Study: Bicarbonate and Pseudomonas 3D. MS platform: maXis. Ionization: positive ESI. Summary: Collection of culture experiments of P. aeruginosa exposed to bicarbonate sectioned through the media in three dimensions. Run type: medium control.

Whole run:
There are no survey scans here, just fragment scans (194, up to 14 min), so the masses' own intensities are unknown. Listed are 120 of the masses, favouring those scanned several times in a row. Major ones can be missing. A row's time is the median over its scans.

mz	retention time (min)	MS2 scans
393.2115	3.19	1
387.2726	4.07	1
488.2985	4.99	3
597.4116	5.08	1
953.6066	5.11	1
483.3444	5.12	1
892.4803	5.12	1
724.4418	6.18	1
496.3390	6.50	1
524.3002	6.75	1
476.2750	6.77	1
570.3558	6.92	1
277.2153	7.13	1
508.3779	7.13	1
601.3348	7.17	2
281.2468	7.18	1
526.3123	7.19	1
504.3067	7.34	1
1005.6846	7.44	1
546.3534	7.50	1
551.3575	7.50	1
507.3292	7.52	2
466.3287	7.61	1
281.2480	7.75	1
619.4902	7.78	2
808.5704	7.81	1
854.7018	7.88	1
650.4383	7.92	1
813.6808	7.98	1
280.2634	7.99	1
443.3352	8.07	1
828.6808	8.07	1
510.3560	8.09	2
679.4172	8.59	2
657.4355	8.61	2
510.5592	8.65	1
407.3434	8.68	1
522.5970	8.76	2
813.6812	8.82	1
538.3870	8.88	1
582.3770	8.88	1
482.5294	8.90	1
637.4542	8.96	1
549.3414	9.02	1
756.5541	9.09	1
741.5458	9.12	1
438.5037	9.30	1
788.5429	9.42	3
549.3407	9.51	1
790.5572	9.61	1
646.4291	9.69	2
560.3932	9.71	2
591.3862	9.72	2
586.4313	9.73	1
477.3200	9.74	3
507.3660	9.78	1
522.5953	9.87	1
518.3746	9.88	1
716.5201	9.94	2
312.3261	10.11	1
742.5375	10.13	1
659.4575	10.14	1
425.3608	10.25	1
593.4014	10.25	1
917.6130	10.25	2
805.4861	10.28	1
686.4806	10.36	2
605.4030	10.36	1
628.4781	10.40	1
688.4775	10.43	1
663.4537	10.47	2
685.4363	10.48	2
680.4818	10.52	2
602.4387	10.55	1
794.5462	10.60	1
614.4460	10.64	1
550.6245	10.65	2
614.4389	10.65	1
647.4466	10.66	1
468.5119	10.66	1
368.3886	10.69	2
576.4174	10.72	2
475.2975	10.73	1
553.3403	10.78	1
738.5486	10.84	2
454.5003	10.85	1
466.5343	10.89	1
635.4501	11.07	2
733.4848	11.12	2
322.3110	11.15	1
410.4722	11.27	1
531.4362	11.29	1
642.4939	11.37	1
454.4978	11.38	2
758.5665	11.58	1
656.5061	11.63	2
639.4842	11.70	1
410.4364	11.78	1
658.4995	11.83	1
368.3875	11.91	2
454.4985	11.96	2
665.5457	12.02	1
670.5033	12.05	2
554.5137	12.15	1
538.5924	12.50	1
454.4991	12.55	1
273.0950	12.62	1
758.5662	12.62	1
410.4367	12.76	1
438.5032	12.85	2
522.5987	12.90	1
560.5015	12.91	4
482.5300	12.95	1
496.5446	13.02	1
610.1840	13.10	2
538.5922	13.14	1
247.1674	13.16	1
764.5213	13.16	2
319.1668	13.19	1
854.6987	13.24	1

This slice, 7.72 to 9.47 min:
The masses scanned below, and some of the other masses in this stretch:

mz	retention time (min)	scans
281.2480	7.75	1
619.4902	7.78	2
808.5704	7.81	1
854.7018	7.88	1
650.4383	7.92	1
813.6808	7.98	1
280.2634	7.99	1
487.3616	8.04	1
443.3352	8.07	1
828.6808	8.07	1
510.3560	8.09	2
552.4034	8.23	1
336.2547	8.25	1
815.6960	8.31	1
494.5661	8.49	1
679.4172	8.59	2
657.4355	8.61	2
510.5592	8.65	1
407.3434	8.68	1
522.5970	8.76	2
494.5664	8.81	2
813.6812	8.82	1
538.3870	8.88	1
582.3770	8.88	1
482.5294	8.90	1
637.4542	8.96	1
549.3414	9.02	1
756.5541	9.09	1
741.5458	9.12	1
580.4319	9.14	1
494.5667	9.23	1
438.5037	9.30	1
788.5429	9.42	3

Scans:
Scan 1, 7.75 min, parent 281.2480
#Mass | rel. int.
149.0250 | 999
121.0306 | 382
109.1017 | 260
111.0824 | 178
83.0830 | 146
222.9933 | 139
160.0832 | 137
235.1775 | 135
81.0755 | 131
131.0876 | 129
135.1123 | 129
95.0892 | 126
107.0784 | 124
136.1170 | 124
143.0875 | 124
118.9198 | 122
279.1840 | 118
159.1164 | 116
Best ion formula, uncertain: C18H33O2+. Some main peaks are unassigned, so the spectrum may be mixed.

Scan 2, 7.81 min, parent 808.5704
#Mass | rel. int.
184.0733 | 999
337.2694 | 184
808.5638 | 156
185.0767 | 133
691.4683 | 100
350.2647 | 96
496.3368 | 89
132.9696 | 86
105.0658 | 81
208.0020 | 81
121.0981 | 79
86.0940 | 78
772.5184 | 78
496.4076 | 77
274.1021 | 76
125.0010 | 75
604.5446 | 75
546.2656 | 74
Likely formula C42H82NO11P ([M+H]+, ion C42H83NO11P+). Likely class: Glycerophospholipids.
Peak assignments:
132.9696 C3H2O4P+
184.0733 C5H15NO4P+
496.3368 C24H51NO7P+
604.5446 C35H75NO4P+
691.4683 C40H68O7P+
808.5638 C42H83NO11P+ (precursor)

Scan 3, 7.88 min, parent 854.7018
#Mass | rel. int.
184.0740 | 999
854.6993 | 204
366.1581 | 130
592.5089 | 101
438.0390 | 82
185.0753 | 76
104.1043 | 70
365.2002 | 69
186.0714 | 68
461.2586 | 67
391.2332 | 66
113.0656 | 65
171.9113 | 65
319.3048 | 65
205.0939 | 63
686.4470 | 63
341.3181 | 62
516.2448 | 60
Likely the lipid PC O-42:3 (C50H96NO7P, [M+H]+).
Peak assignments:
341.3181 C25H41+
592.5089 C33H71NO5P+
854.6993 C50H97NO7P+ (precursor)

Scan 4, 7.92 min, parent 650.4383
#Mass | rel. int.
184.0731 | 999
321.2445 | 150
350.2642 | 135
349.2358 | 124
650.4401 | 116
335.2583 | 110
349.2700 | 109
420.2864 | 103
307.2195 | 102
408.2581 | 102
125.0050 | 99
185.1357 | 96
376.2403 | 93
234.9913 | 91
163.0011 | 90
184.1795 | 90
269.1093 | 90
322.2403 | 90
Likely the lipid PC 25:1;O (C33H64NO9P, [M+H]+).
Peak assignments:
184.0731 C5H15NO4P+
335.2583 C21H35O3+
349.2358 C21H33O4+
420.2864 C21H43NO5P+
650.4401 C33H65NO9P+ (precursor)

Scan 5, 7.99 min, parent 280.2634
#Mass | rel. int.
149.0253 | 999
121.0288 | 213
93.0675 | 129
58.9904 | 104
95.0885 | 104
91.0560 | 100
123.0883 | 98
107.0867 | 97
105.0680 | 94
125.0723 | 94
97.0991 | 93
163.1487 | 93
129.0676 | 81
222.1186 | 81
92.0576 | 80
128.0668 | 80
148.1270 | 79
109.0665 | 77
Best ion formula, uncertain: C18H34NO+.

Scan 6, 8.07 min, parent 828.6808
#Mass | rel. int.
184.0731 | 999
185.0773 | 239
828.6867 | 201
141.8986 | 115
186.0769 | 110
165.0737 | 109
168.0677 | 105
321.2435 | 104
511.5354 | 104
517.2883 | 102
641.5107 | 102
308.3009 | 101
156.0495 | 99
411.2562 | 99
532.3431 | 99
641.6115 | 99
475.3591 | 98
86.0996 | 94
Best ion formula, uncertain: C48H95NO7P+.
Peak assignments:
184.0731 C5H15NO4P+
321.2435 C20H33O3+
532.3431 C27H51NO7P+
828.6867 C48H95NO7P+ (precursor)

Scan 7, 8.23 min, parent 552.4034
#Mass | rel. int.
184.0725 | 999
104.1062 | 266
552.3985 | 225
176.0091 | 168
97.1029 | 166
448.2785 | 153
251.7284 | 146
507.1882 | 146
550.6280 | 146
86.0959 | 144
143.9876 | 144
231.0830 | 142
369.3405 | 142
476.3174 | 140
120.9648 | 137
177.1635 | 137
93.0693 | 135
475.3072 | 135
Level 3: LPC 20:0 | C28H58NO7P | [M+H]+.
Peak assignments:
86.0959 C5H12N+
93.0693 C7H9+
104.1062 C5H14NO+
176.0091 C5H7NO4P+
177.1635 C13H21+
184.0725 C5H15NO4P+
369.3405 C26H43N+•
552.3985 C28H59NO7P+ (precursor)

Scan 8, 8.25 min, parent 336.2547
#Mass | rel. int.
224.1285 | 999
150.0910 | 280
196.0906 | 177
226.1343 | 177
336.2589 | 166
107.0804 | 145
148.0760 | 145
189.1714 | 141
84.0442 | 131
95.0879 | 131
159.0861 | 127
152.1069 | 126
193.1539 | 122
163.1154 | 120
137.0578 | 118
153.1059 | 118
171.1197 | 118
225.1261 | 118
Best ion formula, uncertain: C20H34NO3+. Some main peaks are unassigned, so the spectrum may be mixed.

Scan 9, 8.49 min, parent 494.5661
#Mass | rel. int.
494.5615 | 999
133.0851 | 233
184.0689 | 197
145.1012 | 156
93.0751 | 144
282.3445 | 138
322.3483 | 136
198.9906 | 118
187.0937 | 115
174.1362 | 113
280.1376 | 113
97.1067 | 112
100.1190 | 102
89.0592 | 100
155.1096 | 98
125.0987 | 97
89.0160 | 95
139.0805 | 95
Best ion formula, uncertain: C34H72N+. Some main peaks are unassigned, so the spectrum may be mixed.

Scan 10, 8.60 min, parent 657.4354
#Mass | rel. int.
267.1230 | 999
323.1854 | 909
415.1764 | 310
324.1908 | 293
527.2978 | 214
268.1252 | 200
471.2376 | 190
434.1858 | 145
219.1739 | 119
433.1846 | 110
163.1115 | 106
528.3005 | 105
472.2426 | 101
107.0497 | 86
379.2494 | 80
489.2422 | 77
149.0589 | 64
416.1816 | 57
[M+H]+ of C39H60O8; best candidate, uncertain: CC(C)(C)c1cc(CCC(=O)OCC(CO)(CO)COC(=O)CCc2cc(C(C)(C)C)c(O)c(C(C)(C)C)c2)cc(C(C)(C)C)c1O. Likely class: Benzene and substituted derivatives.
Chance of each structure for C39H60O8 [M+H]+:
CC(C)(C)c1cc(CCC(=O)OCC(CO)(CO)COC(=O)CCc2cc(C(C)(C)C)c(O)c(C(C)(C)C)c2)cc(C(C)(C)C)c1O, p=63%
CC(C)(C)c1cc(CCC(=O)OCC(C)(COC(=O)CCc2cc(C(C)(C)C)c(O)c(C(C)(C)C)c2)C(O)O)cc(C(C)(C)C)c1O, p=7%
something else, p=30%
Peak assignments:
107.0497 C7H7O+
149.0589 C9H9O2+
163.1115 C11H15O+
219.1739 C15H23O+
267.1230 C14H19O5+
323.1854 C18H27O5+
379.2494 C22H35O5+
415.1764 C23H27O7+
433.1846 C23H29O8+
471.2376 C27H35O7+ (C12H26O lost)
472.2426 C27H36O7+•
527.2978 C31H43O7+ (C8H18O lost)

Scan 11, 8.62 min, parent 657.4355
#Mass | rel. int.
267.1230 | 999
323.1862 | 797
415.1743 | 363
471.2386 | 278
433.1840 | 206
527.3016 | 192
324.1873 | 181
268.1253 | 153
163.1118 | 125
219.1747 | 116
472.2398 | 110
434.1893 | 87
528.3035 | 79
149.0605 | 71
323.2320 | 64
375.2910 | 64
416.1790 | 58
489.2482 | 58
[M+H]+ of C39H60O8; best candidate, uncertain: CC(C)(C)c1cc(CCC(=O)OCC(CO)(CO)COC(=O)CCc2cc(C(C)(C)C)c(O)c(C(C)(C)C)c2)cc(C(C)(C)C)c1O. Likely class: Benzene and substituted derivatives.
Chance of each structure for C39H60O8 [M+H]+:
CC(C)(C)c1cc(CCC(=O)OCC(CO)(CO)COC(=O)CCc2cc(C(C)(C)C)c(O)c(C(C)(C)C)c2)cc(C(C)(C)C)c1O, p=64%
CC(C)(C)c1cc(CCC(=O)OCC(C)(COC(=O)CCc2cc(C(C)(C)C)c(O)c(C(C)(C)C)c2)C(O)O)cc(C(C)(C)C)c1O, p=7%
something else, p=29%
Peak assignments:
149.0605 C9H9O2+
163.1118 C11H15O+
219.1747 C15H23O+
267.1230 C14H19O5+
323.1862 C18H27O5+
375.2910 C24H39O3+
415.1743 C23H27O7+
433.1840 C23H29O8+
471.2386 C27H35O7+ (C12H26O lost)
489.2482 C27H37O8+ (C12H24 lost)
527.3016 C31H43O7+ (C8H18O lost)

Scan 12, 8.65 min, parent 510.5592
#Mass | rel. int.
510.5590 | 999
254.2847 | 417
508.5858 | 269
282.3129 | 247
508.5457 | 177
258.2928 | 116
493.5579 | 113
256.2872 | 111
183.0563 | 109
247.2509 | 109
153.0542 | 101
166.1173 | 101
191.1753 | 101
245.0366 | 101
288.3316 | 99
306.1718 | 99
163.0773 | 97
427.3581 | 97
Best ion formula, uncertain: C34H72NO+. The call may need more than this one scan.

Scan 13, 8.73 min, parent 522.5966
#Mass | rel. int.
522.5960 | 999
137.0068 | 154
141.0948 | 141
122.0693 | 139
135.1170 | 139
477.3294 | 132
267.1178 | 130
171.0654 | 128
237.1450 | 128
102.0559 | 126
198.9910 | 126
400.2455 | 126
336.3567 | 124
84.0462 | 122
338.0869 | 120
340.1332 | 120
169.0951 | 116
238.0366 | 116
Best ion formula, uncertain: C36H76N+. Some main peaks are unassigned, so the spectrum may be mixed.

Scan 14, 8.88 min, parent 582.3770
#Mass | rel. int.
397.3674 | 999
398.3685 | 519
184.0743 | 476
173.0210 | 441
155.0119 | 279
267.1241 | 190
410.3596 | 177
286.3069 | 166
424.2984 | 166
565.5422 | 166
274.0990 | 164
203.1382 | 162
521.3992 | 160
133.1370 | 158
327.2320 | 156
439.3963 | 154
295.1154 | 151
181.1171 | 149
Best ion formula, uncertain: C28H57NO9P+. Likely class: Glycerophospholipids.
Peak assignments:
173.0210 C3H10O6P+
267.1241 C14H19O5+
295.1154 C15H19O6+
397.3674 C25H49O3+ (C3H8NO6P lost)
410.3596 C25H48NO3+ (C3H9O6P lost)

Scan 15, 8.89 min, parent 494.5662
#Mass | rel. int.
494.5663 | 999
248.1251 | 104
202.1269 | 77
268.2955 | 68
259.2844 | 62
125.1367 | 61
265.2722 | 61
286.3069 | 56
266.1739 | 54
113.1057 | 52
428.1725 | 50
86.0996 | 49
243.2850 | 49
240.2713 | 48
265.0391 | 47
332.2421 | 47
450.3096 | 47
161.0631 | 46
Best ion formula, uncertain: C34H72N+.

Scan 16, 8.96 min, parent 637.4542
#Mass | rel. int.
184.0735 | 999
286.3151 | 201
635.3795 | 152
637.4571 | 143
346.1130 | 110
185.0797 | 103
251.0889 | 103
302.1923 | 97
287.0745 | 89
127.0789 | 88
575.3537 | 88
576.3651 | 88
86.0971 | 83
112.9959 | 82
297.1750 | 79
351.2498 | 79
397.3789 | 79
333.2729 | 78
Tentatively the lipid PC 24:1 (C32H62NO8P, [M+NH4]+).
Peak assignments:
86.0971 C5H12N+
184.0735 C5H15NO4P+
333.2729 C17H37N2O4+
397.3789 C24H49N2O2+
637.4571 C32H66N2O8P+ (precursor)

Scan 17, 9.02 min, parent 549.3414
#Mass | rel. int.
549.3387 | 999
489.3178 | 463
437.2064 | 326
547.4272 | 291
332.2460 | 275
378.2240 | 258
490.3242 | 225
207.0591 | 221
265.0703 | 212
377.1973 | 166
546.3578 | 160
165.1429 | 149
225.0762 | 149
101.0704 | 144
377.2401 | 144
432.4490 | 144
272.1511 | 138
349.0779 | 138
Best ion formula, uncertain: C29H50NaO8+. This scan alone may not settle the call.

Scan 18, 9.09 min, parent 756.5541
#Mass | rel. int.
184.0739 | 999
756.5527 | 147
PC 34:3, C42H78NO8P, [M+H]+; phosphatidylcholine by its class-specific fragments.
Peak assignments:
184.0739 C5H15NO4P+
756.5527 C42H79NO8P+ (precursor)

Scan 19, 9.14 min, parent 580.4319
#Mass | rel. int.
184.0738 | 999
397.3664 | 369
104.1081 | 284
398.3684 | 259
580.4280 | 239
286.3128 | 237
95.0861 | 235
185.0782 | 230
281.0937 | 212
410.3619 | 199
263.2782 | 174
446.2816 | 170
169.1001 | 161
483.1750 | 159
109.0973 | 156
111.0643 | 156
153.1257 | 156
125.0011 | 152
[M+H]+ of LPC 22:0, C30H62NO7P (rule-based lipid annotation).
Peak assignments:
95.0861 C7H11+
104.1081 C5H14NO+
169.1001 C13H13+
184.0738 C5H15NO4P+
397.3664 C25H49O3+ (C5H14NO4P lost)
410.3619 C25H48NO3+
580.4280 C30H63NO7P+ (precursor)

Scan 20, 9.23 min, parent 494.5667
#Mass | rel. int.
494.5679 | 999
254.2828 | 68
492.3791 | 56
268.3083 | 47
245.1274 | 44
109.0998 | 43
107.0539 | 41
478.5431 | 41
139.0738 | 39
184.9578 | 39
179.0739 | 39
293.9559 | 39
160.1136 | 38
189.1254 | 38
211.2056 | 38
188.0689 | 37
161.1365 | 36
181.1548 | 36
Best ion formula, uncertain: C34H72N+.

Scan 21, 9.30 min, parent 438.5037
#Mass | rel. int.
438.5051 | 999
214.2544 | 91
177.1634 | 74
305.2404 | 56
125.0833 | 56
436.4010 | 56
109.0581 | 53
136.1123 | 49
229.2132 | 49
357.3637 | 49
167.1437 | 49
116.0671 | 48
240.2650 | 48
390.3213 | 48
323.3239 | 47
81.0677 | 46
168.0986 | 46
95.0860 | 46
Best ion formula, uncertain: C30H64N+.

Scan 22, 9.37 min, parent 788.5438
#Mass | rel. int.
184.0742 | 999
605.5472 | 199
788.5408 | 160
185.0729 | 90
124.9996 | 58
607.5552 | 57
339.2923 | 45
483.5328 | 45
Likely the lipid PS 36:2 (C42H78NO10P, [M+H]+).
Peak assignments:
124.9996 C2H6O4P+
605.5472 C39H73O4+ (C3H6NO6P lost)
788.5408 C42H79NO10P+ (precursor)

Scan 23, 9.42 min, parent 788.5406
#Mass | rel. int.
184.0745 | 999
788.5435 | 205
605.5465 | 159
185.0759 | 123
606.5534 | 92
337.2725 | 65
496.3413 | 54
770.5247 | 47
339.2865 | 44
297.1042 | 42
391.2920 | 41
Likely formula C42H78NO10P ([M+H]+, ion C42H79NO10P+). Likely class: Glycerophospholipids.
Peak assignments:
337.2725 C21H37O3+
339.2865 C21H39O3+
496.3413 C24H51NO7P+
605.5465 C39H73O4+ (C3H6NO6P lost)
788.5435 C42H79NO10P+ (precursor)

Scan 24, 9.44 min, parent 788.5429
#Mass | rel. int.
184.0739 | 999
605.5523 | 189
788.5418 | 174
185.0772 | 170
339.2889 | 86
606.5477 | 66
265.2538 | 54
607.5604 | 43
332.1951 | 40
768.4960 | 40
Likely formula C42H78NO10P ([M+H]+, ion C42H79NO10P+). Likely class: Glycerophospholipids.
Peak assignments:
184.0739 C5H15NO4P+
265.2538 C18H33O+
339.2889 C21H39O3+
605.5523 C39H73O4+ (C3H6NO6P lost)
606.5477 C38H72NO4+ (C4H7O6P lost)
788.5418 C42H79NO10P+ (precursor)

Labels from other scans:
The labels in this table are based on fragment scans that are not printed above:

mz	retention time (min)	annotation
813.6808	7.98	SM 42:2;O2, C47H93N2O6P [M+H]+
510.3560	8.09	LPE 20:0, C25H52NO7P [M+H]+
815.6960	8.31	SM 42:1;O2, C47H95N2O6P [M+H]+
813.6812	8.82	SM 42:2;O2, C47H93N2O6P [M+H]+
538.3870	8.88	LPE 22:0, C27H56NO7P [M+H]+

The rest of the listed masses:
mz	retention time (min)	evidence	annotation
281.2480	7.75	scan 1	tentatively C18H33O2+ (the spectrum may be mixed)
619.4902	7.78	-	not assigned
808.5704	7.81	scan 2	probably C42H82NO11P [M+H]+
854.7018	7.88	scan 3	likely PC O-42:3, C50H96NO7P [M+H]+
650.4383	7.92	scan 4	likely PC 25:1;O, C33H64NO9P [M+H]+
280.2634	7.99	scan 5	tentatively C18H34NO+
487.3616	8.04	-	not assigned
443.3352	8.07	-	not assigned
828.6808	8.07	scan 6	tentatively C48H95NO7P+
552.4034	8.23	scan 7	LPC 20:0, C28H58NO7P [M+H]+
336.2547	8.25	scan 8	tentatively C20H34NO3+ (the spectrum may be mixed)
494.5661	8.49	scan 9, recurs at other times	tentatively C34H72N+ (the spectrum may be mixed) (perhaps background, or a peak's tail)
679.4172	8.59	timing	probably [M+Na]+ of the molecule that gives 657.4355 (C39H60O8), usually a lab contaminant
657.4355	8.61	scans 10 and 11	tentatively CC(C)(C)c1cc(CCC(=O)OCC(CO)(CO)COC(=O)CCc2cc(C(C)(C)C)c(O)c(C(C)(C)C)c2)cc(C(C)(C)C)c1O, C39H60O8 [M+H]+, usually a lab contaminant
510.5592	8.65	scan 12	tentatively C34H72NO+
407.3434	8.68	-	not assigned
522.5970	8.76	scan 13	tentatively C36H76N+ (the spectrum may be mixed)
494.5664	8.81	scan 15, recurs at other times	tentatively C34H72N+ (perhaps background, or a peak's tail)
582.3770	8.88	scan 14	tentatively C28H57NO9P+
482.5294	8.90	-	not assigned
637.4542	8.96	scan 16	tentatively PC 24:1, C32H62NO8P [M+NH4]+
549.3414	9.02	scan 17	tentatively C29H50NaO8+
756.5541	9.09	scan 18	PC 34:3, C42H78NO8P [M+H]+
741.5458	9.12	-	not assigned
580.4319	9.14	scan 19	LPC 22:0, C30H62NO7P [M+H]+
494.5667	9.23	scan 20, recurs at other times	tentatively C34H72N+ (perhaps background, or a peak's tail)
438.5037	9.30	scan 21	tentatively C30H64N+
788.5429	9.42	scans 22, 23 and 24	likely PS 36:2, C42H78NO10P [M+H]+

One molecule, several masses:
- At 8.61 min, 2 masses probably come from one molecule, tentatively CC(C)(C)c1cc(CCC(=O)OCC(CO)(CO)COC(=O)CCc2cc(C(C)(C)C)c(O)c(C(C)(C)C)c2)cc(C(C)(C)C)c1O (C39H60O8), usually a lab contaminant: 657.4355 [M+H]+ and 679.4172 [M+Na]+.